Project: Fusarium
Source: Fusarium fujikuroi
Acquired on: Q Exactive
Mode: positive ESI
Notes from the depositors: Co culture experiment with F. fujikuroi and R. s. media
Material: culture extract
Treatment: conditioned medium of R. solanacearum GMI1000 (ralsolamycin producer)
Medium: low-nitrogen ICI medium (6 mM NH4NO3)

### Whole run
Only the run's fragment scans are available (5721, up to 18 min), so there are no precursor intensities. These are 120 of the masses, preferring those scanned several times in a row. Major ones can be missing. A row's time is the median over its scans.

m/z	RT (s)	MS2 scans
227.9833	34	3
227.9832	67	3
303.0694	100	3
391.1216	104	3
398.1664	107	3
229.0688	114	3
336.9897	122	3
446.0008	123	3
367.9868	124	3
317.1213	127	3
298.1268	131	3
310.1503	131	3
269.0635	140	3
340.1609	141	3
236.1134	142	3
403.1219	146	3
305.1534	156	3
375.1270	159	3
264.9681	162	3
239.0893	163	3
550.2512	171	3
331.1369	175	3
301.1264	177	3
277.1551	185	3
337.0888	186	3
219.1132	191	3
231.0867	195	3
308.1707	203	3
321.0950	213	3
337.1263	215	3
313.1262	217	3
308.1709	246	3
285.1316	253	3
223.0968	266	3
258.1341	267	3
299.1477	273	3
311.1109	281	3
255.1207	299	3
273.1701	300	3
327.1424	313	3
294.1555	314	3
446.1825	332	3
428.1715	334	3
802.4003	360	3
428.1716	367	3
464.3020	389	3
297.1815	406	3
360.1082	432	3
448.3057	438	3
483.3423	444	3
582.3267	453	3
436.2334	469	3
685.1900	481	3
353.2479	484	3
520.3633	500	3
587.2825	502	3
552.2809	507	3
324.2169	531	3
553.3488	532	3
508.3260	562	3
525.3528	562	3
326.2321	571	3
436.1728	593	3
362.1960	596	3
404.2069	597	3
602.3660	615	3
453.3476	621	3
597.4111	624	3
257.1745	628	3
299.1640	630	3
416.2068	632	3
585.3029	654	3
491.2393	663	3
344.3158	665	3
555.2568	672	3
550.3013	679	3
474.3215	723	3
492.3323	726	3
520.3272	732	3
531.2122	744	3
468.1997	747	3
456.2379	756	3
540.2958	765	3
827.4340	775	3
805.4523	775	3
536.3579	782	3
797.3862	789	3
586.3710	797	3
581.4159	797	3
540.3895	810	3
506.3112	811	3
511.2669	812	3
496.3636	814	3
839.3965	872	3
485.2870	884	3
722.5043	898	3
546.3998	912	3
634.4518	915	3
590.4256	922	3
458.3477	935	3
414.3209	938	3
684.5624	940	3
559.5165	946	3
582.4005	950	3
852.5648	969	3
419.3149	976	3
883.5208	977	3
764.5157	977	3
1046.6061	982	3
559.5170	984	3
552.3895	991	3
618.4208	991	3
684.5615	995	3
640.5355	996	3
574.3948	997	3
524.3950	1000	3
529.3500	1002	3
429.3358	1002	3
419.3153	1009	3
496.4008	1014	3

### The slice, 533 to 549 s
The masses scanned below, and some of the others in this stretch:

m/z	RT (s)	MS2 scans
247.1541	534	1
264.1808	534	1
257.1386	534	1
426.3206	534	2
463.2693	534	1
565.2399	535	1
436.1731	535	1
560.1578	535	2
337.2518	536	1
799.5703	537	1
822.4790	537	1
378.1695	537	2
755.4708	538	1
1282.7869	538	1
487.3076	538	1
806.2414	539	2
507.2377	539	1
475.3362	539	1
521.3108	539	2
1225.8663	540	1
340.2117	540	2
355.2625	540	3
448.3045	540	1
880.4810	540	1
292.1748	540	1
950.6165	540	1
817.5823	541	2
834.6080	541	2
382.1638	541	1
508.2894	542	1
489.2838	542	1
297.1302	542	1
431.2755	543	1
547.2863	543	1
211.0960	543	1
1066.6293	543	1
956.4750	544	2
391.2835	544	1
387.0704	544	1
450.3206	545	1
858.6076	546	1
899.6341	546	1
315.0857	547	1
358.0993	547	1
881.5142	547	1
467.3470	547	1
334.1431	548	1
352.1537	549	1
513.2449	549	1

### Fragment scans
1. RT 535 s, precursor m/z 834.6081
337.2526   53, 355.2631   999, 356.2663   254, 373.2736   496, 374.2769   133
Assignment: The ion is C48H84NO10+. Likely class: Steroids and steroid derivatives.
Fragment ions: 373.2736 = C24H37O3+ | 355.2631 = C24H35O2+ | 337.2526 = C24H33O+

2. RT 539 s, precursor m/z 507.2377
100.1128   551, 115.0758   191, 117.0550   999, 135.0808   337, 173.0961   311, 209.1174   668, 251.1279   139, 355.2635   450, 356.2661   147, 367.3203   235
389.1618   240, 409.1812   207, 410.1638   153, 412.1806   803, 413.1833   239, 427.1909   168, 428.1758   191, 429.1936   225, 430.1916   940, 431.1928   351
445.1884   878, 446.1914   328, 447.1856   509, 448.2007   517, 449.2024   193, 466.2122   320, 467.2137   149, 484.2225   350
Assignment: Losses from the precursor: C6H6 to 429.1936. Small ions: 135.0808 C9H11O+, 117.0550 C5H9O3+, 115.0758 C6H11O2+, 100.1128 C6H14N+. No formula scored well. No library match.

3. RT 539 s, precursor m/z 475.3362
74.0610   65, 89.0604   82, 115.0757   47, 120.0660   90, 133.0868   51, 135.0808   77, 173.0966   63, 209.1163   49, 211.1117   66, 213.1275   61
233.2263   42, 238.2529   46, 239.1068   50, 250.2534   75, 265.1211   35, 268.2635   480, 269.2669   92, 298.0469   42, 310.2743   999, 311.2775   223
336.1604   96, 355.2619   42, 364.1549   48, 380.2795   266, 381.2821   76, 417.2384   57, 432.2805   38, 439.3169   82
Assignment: Small ions: 135.0808 C9H11O+, 133.0868 C6H13O3+, 120.0660 C4H10NO3+, 89.0604 C4H9O2+, 74.0610 C3H8NO+. No formula scored well. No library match.

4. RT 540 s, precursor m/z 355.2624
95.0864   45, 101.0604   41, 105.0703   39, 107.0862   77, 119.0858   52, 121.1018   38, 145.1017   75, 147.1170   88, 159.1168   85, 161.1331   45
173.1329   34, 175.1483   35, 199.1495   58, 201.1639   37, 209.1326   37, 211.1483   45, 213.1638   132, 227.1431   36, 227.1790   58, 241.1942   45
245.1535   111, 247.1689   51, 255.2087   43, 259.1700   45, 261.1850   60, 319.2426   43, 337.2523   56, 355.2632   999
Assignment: The ion is C24H35O2+. Likely class: Steroids and steroid derivatives.
Fragment ions: 355.2632 = C24H35O2+ precursor | 337.2523 = C24H33O+ (H2O lost) | 319.2426 = C24H31+ (2 H2O lost) | 261.1850 = C17H25O2+ (C7H10 lost) | 259.1700 = C17H23O2+ (C7H12 lost) | 247.1689 = C16H23O2+ (C8H12 lost) | 245.1535 = C16H21O2+ (C8H14 lost) | 227.1790 = C17H23+ (C7H12O2 lost) | 227.1431 = C16H19O+ (C8H16O lost) | 213.1638 = C16H21+ (C8H14O2 lost) | 211.1483 = C16H19+ (C8H16O2 lost) | 209.1326 = C16H17+ (C8H18O2 lost) | 201.1639 = C15H21+ (C9H14O2 lost) | 199.1495 = C15H19+ (C9H16O2 lost) | 175.1483 = C13H19+ (C11H16O2 lost) | 173.1329 = C13H17+ (C11H18O2 lost) | 161.1331 = C12H17+ (C12H18O2 lost) | 159.1168 = C12H15+ (C12H20O2 lost) | 147.1170 = C11H15+ | 145.1017 = C11H13+ | 121.1018 = C9H13+ | 119.0858 = C9H11+ | 107.0862 = C8H11+ | 105.0703 = C8H9+ | 101.0604 = C5H9O2+ | 95.0864 = C7H11+

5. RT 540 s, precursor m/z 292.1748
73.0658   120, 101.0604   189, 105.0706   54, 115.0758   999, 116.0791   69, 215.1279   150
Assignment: Ion C13H26NO6+, likely [M+NH4]+ of C13H22O6; structure open.
Fragment ions: 215.1279 = C11H19O4+ (C2H7NO2 lost) | 115.0758 = C6H11O2+ (C7H15NO4 lost) | 105.0706 = C8H9+ | 101.0604 = C5H9O2+ (C8H17NO4 lost) | 73.0658 = C4H9O+

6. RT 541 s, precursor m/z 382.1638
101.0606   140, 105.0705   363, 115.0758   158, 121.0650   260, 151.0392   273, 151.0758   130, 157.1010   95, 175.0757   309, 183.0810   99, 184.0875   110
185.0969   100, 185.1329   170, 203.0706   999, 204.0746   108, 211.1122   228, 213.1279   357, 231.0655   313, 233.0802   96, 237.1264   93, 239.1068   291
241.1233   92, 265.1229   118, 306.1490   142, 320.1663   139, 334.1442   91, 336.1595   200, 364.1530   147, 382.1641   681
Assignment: Ion C22H24NO5+, likely [M+H]+ of C22H23NO5; structure open. Likely class: Coumarins and derivatives.
Fragment ions: 382.1641 = C22H24NO5+ precursor | 336.1595 = C21H22NO3+ (CH2O2 lost) | 334.1442 = C21H20NO3+ (CH4O2 lost) | 320.1663 = C21H22NO2+ (CH2O3 lost) | 306.1490 = C20H20NO2+ (C2H4O3 lost) | 265.1229 = C18H17O2+ (C4H7NO3 lost) | 241.1233 = C16H17O2+ (C6H7NO3 lost) | 239.1068 = C16H15O2+ (C6H9NO3 lost) | 231.0655 = C13H11O4+ (C9H13NO lost) | 213.1279 = C15H17O+ (C7H7NO4 lost) | 211.1122 = C15H15O+ (C7H9NO4 lost) | 203.0706 = C12H11O3+ (C10H13NO2 lost) | 185.1329 = C14H17+ (C8H7NO5 lost) | 185.0969 = C13H13O+ (C9H11NO4 lost) | 183.0810 = C13H11O+ (C9H13NO4 lost) | 175.0757 = C11H11O2+ | 157.1010 = C12H13+ | 151.0758 = C9H11O2+ | 151.0392 = C8H7O3+ | 121.0650 = C8H9O+ | 115.0758 = C6H11O2+ | 105.0705 = C8H9+ | 101.0606 = C5H9O2+

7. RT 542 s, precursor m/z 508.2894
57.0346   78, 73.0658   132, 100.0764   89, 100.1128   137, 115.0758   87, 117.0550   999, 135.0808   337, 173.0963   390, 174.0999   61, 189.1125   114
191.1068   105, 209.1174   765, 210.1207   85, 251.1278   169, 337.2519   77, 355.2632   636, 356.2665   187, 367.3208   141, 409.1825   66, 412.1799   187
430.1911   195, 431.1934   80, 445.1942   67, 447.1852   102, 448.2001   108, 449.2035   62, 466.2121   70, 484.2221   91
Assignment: Ion C27H42NO8+, likely [M+NH4]+ of C27H38O8; structure open. Likely class: Benzene and substituted derivatives.
Fragment ions: 355.2632 = C24H35O2+ (C3H7NO6 lost) | 337.2519 = C24H33O+ (C3H9NO7 lost) | 251.1278 = C14H19O4+ | 209.1174 = C12H17O3+ | 191.1068 = C12H15O2+ | 189.1125 = C9H17O4+ | 173.0963 = C12H13O+ | 135.0808 = C9H11O+ | 117.0550 = C5H9O3+ | 115.0758 = C6H11O2+ | 73.0658 = C4H9O+ | 57.0346 = C3H5O+

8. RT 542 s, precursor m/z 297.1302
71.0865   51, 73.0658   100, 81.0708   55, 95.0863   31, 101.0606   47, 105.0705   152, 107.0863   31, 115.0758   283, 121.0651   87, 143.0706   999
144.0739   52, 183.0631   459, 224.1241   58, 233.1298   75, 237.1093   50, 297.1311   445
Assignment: Comes out with scan 5, and the two masses fit one molecule, C13H22O6, as [M+NH4]+ there and [M+Na]+ here. That would make the ion C13H22NaO6+.
Fragment ions: 297.1311 = C13H22NaO6+ precursor | 237.1093 = C11H18NaO4+ (C2H4O2 lost) | 183.0631 = C7H12NaO4+ (C6H10O2 lost) | 143.0706 = C7H11O3+ (C6H11NaO3 lost) | 121.0651 = C8H9O+ | 115.0758 = C6H11O2+ (C7H11NaO4 lost) | 105.0705 = C8H9+ | 101.0606 = C5H9O2+ (C8H13NaO4 lost) | 81.0708 = C6H9+ | 73.0658 = C4H9O+ | 71.0865 = C5H11+

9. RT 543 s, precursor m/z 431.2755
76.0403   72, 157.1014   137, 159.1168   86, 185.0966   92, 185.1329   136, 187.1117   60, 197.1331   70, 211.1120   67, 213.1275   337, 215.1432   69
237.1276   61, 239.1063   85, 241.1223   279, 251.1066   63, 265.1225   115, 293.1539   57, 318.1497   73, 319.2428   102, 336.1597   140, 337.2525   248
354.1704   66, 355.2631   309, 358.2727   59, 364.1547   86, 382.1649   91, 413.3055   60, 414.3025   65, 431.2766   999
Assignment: The ion is C24H40NaO5+. This ion alone may not settle the call.

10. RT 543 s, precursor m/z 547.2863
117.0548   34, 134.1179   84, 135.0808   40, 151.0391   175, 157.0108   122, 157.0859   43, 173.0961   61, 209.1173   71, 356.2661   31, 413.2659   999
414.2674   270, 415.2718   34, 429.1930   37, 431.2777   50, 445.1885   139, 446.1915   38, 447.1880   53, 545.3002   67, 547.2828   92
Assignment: Ion C28H44NaO9+, likely [M+Na]+ of C28H44O9; structure open. Likely class: Steroids and steroid derivatives.
Candidates for C28H44O9 [M+Na]+, with the chance of each: CC(=O)OCOC(=O)OC1CCC2(C)C(C1)CC(O)C1C2CC(O)C2(C)C(C(C)CCC(=O)O)CCC12: 8% | CC(CCC(=O)OC(CC(=O)O)C(=O)O)C1CCC2C3C(O)CC4CC(O)CCC4(C)C3CC(O)C12C (in silico): 3% | not listed: 89%
Fragment ions: 547.2828 = C28H44NaO9+ precursor | 431.2777 = C24H40NaO5+ (C4H4O4 lost) | 413.2659 = C24H38NaO4+ (C4H6O5 lost) | 209.1173 = C12H17O3+ | 173.0961 = C12H13O+ | 157.0859 = C8H13O3+ | 157.0108 = C4H6NaO5+ | 151.0391 = C8H7O3+ | 135.0808 = C9H11O+

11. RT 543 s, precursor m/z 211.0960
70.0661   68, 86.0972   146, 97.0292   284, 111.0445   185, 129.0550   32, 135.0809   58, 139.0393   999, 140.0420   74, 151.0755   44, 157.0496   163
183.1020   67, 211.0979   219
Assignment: Small ions: 139.0393 C7H7O3+, 135.0809 C9H11O+, 111.0445 C6H7O2+, 97.0292 C5H5O2+, 70.0661 C4H8N+. No formula scored well. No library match.

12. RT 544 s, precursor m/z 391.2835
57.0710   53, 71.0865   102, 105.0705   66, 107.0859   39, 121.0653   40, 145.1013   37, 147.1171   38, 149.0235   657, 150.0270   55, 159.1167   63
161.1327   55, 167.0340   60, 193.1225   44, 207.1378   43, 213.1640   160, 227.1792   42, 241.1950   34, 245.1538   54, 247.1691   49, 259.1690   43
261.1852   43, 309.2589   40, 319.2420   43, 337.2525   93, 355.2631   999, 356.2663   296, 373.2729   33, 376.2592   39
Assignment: The ion is C24H39O4+. Likely class: Steroids and steroid derivatives.
Fragment ions: 355.2631 = C24H35O2+ (2 H2O lost) | 337.2525 = C24H33O+ (3 H2O lost) | 319.2420 = C24H31+ | 261.1852 = C17H25O2+ (C7H14O2 lost) | 259.1690 = C17H23O2+ (C7H16O2 lost) | 247.1691 = C16H23O2+ (C8H16O2 lost) | 245.1538 = C16H21O2+ (C8H18O2 lost) | 227.1792 = C17H23+ (C7H16O4 lost) | 213.1640 = C16H21+ (C8H18O4 lost) | 207.1378 = C13H19O2+ (C11H20O2 lost) | 193.1225 = C12H17O2+ (C12H22O2 lost) | 167.0340 = C8H7O4+ | 161.1327 = C12H17+ | 159.1167 = C12H15+ | 149.0235 = C8H5O3+ | 105.0705 = C8H9+ | 71.0865 = C5H11+ | 57.0710 = C4H9+

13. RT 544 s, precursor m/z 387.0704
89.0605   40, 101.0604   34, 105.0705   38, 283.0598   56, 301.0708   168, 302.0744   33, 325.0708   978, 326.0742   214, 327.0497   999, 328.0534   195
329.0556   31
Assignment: Ion C19H15O9+, likely [M+H]+ of C19H14O9; structure open.
Candidates for C19H14O9 [M+H]+, with the chance of each: Stictic acid, COc1cc(C)c2c(c1C=O)Oc1c(c(C)c(O)c3c1C(O)OC3=O)OC2=O: 12% | not listed: 88%
Fragment ions: 327.0497 = C17H11O7+ (C2H4O2 lost) | 325.0708 = C18H13O6+ (CH2O3 lost) | 301.0708 = C16H13O6+ (C3H2O3 lost) | 283.0598 = C16H11O5+ (C3H4O4 lost)

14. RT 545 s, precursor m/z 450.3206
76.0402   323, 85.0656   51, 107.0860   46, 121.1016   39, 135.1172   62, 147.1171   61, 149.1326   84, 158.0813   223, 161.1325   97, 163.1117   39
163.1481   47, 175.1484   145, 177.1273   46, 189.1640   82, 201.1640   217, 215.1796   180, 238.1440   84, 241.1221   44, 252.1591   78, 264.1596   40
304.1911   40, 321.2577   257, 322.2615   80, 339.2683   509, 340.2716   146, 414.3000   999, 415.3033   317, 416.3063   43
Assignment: C26H43NO5, [M+H]+: Glycoursodeoxycholic acid or an isomer (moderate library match). C1CC2(C)C(C(C)CCC(=O)NCC(=O)O)CCC2C2C(O)CC3CC(O)CCC3(C)C12 Alternative with the same formula: glycodeoxycholic acid (CC(CCC(=O)NCC(=O)O)C1CCC2C3CCC4CC(O)CCC4(C)C3CC(O)C12C). Compound class: Lipids and lipid-like molecules / Steroids and steroid derivatives.
Fragment ions: 414.3000 = C26H40NO3+ (2 H2O lost) | 339.2683 = C24H35O+ | 321.2577 = C24H33+ | 304.1911 = C18H26NO3+ (C8H18O2 lost) | 264.1596 = C15H22NO3+ (C11H22O2 lost) | 252.1591 = C14H22NO3+ (C12H22O2 lost) | 238.1440 = C13H20NO3+ | 215.1796 = C16H23+ | 201.1640 = C15H21+ | 189.1640 = C14H21+ | 175.1484 = C13H19+ | 163.1481 = C12H19+ | 161.1325 = C12H17+ | 158.0813 = C7H12NO3+ | 149.1326 = C11H17+ | 147.1171 = C11H15+ | 135.1172 = C10H15+ | 76.0402 = C2H6NO2+

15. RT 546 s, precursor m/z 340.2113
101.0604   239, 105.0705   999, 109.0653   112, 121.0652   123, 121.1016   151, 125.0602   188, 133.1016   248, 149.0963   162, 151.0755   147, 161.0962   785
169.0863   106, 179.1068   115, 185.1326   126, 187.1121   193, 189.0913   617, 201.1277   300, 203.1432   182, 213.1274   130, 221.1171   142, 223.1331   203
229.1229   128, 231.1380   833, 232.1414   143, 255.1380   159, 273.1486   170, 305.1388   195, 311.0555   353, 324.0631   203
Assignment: Ion C18H30NO5+, likely [M+NH4]+ of C18H26O5; structure open.
Fragment ions: 273.1486 = C17H21O3+ | 255.1380 = C17H19O2+ | 231.1380 = C15H19O2+ | 229.1229 = C15H17O2+ | 223.1331 = C13H19O3+ (C5H11NO2 lost) | 221.1171 = C13H17O3+ (C5H13NO2 lost) | 213.1274 = C15H17O+ | 203.1432 = C14H19O+ (C4H11NO4 lost) | 187.1121 = C13H15O+ | 185.1326 = C14H17+ | 179.1068 = C11H15O2+ (C7H15NO3 lost) | 169.0863 = C9H13O3+ (C9H17NO2 lost) | 161.0962 = C11H13O+ (C7H17NO4 lost) | 151.0755 = C9H11O2+ (C9H19NO3 lost) | 149.0963 = C10H13O+ (C8H17NO4 lost) | 133.1016 = C10H13+ | 125.0602 = C7H9O2+ | 121.1016 = C9H13+ | 121.0652 = C8H9O+ | 109.0653 = C7H9O+ | 105.0705 = C8H9+ | 101.0604 = C5H9O2+

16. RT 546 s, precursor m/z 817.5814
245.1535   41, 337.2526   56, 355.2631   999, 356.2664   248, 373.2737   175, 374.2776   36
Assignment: The ion is C48H81O10+. Likely class: Steroids and steroid derivatives.
Fragment ions: 373.2737 = C24H37O3+ | 355.2631 = C24H35O2+ | 337.2526 = C24H33O+ | 245.1535 = C16H21O2+

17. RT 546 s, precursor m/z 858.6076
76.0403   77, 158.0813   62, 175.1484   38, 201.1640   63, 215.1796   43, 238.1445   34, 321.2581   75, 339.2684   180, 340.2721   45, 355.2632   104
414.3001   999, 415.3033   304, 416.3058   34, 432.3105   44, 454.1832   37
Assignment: The ion is C50H84NO10+. This ion alone may not settle the call.
Fragment ions: 432.3105 = C26H42NO4+ | 414.3001 = C26H40NO3+ | 355.2632 = C24H35O2+ | 339.2684 = C24H35O+ | 321.2581 = C24H33+ | 215.1796 = C16H23+ | 201.1640 = C15H21+ | 158.0813 = C7H12NO3+ | 76.0403 = C2H6NO2+

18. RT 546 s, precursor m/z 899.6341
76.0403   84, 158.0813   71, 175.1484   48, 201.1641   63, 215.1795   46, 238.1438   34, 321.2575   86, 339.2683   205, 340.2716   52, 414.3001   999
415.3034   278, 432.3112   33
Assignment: Comes out with scan 14, and the two masses fit one molecule, C26H43NO5, as [M+H]+ there and [2M+H]+ here. That would make the ion C52H87N2O10+.
Fragment ions: 414.3001 = C26H40NO3+ | 339.2683 = C24H35O+ | 321.2575 = C24H33+ | 215.1795 = C16H23+ | 201.1641 = C15H21+ | 175.1484 = C13H19+ | 158.0813 = C7H12NO3+ | 76.0403 = C2H6NO2+

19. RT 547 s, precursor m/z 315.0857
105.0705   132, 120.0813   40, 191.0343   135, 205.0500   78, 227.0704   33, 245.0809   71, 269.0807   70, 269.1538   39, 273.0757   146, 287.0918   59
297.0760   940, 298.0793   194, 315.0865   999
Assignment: The ion is C17H15O6+.
Fragment ions: 315.0865 = C17H15O6+ precursor | 297.0760 = C17H13O5+ (H2O lost) | 287.0918 = C16H15O5+ (CO lost) | 273.0757 = C15H13O5+ (C2H2O lost) | 269.0807 = C16H13O4+ (CH2O2 lost) | 245.0809 = C14H13O4+ (C3H2O2 lost) | 205.0500 = C11H9O4+ (C6H6O2 lost) | 191.0343 = C10H7O4+ (C7H8O2 lost) | 105.0705 = C8H9+

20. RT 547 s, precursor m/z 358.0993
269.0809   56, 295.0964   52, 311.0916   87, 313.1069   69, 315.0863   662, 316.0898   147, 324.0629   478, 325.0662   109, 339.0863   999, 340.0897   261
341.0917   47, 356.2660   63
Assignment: Ion C19H17O7+, likely [M+H]+ of C19H16O7; structure open. What was isolated is the M+1 isotope of that ion.

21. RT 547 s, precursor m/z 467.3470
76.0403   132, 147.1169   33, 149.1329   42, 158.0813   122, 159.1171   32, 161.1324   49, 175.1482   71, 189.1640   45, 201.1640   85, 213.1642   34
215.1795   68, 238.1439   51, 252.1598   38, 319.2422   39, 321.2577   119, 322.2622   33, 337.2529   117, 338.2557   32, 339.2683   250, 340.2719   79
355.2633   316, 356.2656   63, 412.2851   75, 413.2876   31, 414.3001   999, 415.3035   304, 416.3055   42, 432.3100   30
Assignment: Appears at about the same time as scan 14, and together they fit one molecule, C26H43NO5, as [M+H]+ there and [M+NH4]+ here. [M+NH4]+ of C26H43NO5; probably Glycoursodeoxycholic acid, CC(CCC(=O)NCC(=O)O)C1CCC2C3C(O)CC4CC(O)CCC4(C)C3CCC12C or a near isomer. Likely class: Steroids and steroid derivatives.
Fragment ions: 414.3001 = C26H40NO3+ (2 H2O + NH3 lost) | 355.2633 = C24H35O2+ | 339.2683 = C24H35O+ | 337.2529 = C24H33O+ | 321.2577 = C24H33+ | 238.1439 = C13H20NO3+ | 215.1795 = C16H23+ | 201.1640 = C15H21+ | 189.1640 = C14H21+ | 175.1482 = C13H19+ | 161.1324 = C12H17+ | 158.0813 = C7H12NO3+ | 149.1329 = C11H17+ | 76.0403 = C2H6NO2+

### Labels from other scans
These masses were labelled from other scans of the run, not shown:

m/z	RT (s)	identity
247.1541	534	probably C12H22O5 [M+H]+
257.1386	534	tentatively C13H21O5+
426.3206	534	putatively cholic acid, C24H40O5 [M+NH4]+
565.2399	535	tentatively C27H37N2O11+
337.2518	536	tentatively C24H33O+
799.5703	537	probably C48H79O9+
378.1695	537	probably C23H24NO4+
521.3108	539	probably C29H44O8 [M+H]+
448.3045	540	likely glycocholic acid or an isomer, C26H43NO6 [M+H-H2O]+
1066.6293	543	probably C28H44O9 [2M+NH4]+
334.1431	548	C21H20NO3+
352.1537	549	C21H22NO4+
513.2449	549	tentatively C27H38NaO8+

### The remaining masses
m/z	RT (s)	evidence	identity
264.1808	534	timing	probably [M+NH4]+ of the molecule that gives 247.1541 (C12H22O5)
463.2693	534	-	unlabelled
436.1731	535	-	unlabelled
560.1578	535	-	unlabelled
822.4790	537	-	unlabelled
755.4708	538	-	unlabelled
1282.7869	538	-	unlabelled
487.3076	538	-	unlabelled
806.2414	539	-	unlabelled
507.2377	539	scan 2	unlabelled
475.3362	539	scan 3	unlabelled
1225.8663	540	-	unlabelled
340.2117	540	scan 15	probably C18H26O5 [M+NH4]+
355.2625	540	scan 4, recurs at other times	C24H35O2+ (perhaps background, or a peak's tail)
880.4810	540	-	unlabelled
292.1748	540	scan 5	probably C13H22O6 [M+NH4]+
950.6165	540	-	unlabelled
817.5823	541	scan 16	C48H81O10+
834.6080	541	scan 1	C48H84NO10+
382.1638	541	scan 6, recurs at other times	probably C22H23NO5 [M+H]+ (perhaps background, or a peak's tail)
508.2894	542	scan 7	probably C27H38O8 [M+NH4]+
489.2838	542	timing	probably [M+H-2H2O]+ of the molecule that gives 547.2863 (C28H44O9)
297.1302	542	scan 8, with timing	probably [M+Na]+ of the molecule that gives 292.1748 (C13H22O6)
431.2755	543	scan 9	probably C24H40NaO5+
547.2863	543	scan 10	probably C28H44O9 [M+Na]+
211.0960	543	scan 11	unlabelled
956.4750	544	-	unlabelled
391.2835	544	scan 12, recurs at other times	C24H39O4+ (perhaps background, or a peak's tail)
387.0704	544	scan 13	probably C19H14O9 [M+H]+
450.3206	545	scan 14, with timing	probably [M+H]+ of the molecule that gives 467.3470 (likely Glycoursodeoxycholic acid or an isomer)
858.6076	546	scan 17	probably C50H84NO10+
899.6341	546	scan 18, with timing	probably [2M+H]+ of the molecule that gives 467.3470 (likely Glycoursodeoxycholic acid or an isomer)
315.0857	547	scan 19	C17H15O6+
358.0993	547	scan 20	perhaps an isotope peak of C19H17O7+
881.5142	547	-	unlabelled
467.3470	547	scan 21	likely Glycoursodeoxycholic acid or an isomer, C26H43NO5 [M+NH4]+

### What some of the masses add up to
- At 534 s, 2 masses probably come from one molecule, C12H22O5: 247.1541 [M+H]+ and 264.1808 [M+NH4]+.
- At 540 s, 2 masses probably come from one molecule, C13H22O6: 292.1748 [M+NH4]+ and 297.1302 [M+Na]+.
- At 543 s, 2 masses probably come from one molecule, C28H44O9: 547.2863 [M+Na]+ and 489.2838 [M+H-2H2O]+.
- At 547 s, 3 masses probably come from one molecule, likely Glycoursodeoxycholic acid or an isomer (C26H43NO5): 467.3470 [M+NH4]+, 450.3206 [M+H]+ and 899.6341 [2M+H]+.